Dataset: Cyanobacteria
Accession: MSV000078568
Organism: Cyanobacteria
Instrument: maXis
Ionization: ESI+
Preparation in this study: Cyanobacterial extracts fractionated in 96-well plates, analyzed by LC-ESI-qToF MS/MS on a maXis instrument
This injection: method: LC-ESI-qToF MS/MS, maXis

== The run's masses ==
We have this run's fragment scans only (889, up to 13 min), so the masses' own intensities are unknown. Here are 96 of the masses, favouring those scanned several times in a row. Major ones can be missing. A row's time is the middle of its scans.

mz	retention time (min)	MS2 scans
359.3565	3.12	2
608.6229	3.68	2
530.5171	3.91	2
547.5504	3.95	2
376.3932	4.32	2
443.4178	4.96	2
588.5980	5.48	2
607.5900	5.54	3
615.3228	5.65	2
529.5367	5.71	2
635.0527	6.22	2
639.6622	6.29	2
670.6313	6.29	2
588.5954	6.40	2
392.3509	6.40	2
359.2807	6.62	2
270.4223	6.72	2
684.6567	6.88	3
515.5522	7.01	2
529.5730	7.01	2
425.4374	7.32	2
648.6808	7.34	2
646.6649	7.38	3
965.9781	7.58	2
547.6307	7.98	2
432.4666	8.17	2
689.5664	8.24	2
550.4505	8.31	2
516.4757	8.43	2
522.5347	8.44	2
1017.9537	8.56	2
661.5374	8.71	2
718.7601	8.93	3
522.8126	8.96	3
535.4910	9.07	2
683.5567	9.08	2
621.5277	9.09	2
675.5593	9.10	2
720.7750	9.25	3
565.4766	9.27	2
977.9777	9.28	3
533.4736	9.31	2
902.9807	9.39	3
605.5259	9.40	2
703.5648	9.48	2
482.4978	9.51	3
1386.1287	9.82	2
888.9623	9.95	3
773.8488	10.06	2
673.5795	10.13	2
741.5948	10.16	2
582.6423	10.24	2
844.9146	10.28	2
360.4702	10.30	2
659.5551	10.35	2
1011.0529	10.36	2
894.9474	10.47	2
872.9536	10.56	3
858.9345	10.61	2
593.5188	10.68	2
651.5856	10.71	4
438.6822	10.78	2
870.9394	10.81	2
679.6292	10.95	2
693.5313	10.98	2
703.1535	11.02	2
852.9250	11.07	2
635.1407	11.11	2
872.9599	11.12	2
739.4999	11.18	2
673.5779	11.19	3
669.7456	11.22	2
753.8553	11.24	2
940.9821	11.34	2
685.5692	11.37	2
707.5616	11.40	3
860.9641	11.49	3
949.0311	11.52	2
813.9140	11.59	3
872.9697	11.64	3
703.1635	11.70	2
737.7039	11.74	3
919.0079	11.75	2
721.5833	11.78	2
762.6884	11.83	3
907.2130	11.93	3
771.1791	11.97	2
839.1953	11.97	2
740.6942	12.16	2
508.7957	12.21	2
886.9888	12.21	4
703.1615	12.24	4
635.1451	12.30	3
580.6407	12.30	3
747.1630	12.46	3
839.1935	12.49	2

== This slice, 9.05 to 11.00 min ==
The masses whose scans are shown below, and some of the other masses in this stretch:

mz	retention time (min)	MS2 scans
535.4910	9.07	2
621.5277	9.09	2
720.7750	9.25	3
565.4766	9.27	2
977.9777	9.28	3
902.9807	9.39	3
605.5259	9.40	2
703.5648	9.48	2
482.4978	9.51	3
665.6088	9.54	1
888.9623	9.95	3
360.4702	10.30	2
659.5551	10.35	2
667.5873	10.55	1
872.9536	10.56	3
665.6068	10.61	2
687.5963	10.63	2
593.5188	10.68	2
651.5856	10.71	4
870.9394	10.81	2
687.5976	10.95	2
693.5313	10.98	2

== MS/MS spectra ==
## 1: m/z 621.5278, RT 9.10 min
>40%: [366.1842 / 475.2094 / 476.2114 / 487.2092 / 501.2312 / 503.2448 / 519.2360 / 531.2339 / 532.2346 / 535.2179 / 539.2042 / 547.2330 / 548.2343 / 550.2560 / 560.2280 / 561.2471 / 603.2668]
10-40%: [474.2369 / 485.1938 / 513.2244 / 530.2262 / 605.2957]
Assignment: Best ion formula, uncertain: C39H71O5+. What was isolated is the M+2 isotope of that ion.

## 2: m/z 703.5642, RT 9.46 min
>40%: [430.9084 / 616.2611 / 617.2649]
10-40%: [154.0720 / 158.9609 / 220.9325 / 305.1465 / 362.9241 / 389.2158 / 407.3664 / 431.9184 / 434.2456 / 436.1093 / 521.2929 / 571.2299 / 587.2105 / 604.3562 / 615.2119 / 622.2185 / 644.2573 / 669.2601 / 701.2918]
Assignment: Best ion formula, uncertain: C42H80KO5+. This ion alone may not settle the call.

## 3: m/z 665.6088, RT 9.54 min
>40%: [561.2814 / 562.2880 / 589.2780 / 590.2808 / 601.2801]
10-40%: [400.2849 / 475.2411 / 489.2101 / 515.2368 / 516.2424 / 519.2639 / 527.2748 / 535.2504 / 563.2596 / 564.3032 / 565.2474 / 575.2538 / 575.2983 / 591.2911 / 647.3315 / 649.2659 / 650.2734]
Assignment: Best ion formula, uncertain: C42H81O5+. This ion alone may not settle the call. Some main peaks are unassigned, so the spectrum may be mixed.

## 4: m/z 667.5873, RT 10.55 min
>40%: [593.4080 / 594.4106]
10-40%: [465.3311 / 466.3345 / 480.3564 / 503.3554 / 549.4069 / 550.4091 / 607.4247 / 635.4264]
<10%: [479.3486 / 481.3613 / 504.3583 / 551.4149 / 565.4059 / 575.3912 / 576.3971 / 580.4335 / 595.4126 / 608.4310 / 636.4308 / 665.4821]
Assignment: Best ion formula, uncertain: C41H79O6+. This ion alone may not settle the call.

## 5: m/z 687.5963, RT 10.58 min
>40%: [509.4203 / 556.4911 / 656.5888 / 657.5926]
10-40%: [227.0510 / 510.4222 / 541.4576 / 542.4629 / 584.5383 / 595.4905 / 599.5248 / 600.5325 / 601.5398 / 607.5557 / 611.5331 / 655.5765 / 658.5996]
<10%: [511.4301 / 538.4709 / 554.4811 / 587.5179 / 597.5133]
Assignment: Best ion formula, uncertain: C42H80NaO5+. This ion alone may not settle the call.

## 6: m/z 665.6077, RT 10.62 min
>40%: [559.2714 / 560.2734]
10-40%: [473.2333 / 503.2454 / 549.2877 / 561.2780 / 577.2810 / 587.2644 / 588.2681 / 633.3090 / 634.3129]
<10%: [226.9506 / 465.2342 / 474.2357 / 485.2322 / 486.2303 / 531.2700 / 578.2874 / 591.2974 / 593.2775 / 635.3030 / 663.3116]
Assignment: Best ion formula, uncertain: C42H81O5+. This ion alone may not settle the call.

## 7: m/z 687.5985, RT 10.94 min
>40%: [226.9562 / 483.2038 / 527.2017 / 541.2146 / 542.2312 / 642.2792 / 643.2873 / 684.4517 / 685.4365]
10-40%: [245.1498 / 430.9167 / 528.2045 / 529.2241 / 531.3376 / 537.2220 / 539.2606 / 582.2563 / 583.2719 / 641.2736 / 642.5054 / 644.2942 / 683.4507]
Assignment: Best ion formula, uncertain: C42H80NaO5+. This ion alone may not settle the call.

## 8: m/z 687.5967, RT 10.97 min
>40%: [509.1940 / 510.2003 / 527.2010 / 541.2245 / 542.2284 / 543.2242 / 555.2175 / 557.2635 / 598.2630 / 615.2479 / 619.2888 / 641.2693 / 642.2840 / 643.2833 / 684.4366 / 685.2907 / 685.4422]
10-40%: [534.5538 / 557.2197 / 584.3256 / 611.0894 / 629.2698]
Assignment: Best ion formula, uncertain: C42H80NaO5+. This ion alone may not settle the call.

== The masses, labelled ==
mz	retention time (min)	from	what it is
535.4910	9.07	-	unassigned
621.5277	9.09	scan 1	perhaps an isotope peak of C39H71O5+
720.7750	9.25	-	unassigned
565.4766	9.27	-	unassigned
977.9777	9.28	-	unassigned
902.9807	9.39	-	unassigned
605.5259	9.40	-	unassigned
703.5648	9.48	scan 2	tentatively C42H80KO5+
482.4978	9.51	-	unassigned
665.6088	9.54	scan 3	tentatively C42H81O5+ (the spectrum may be mixed)
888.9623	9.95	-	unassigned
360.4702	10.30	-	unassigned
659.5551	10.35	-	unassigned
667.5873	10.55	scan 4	tentatively C41H79O6+
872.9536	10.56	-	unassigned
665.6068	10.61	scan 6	tentatively C42H81O5+
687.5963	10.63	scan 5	tentatively C42H80NaO5+
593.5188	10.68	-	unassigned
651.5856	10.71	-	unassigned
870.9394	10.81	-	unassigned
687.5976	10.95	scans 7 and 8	tentatively C42H80NaO5+
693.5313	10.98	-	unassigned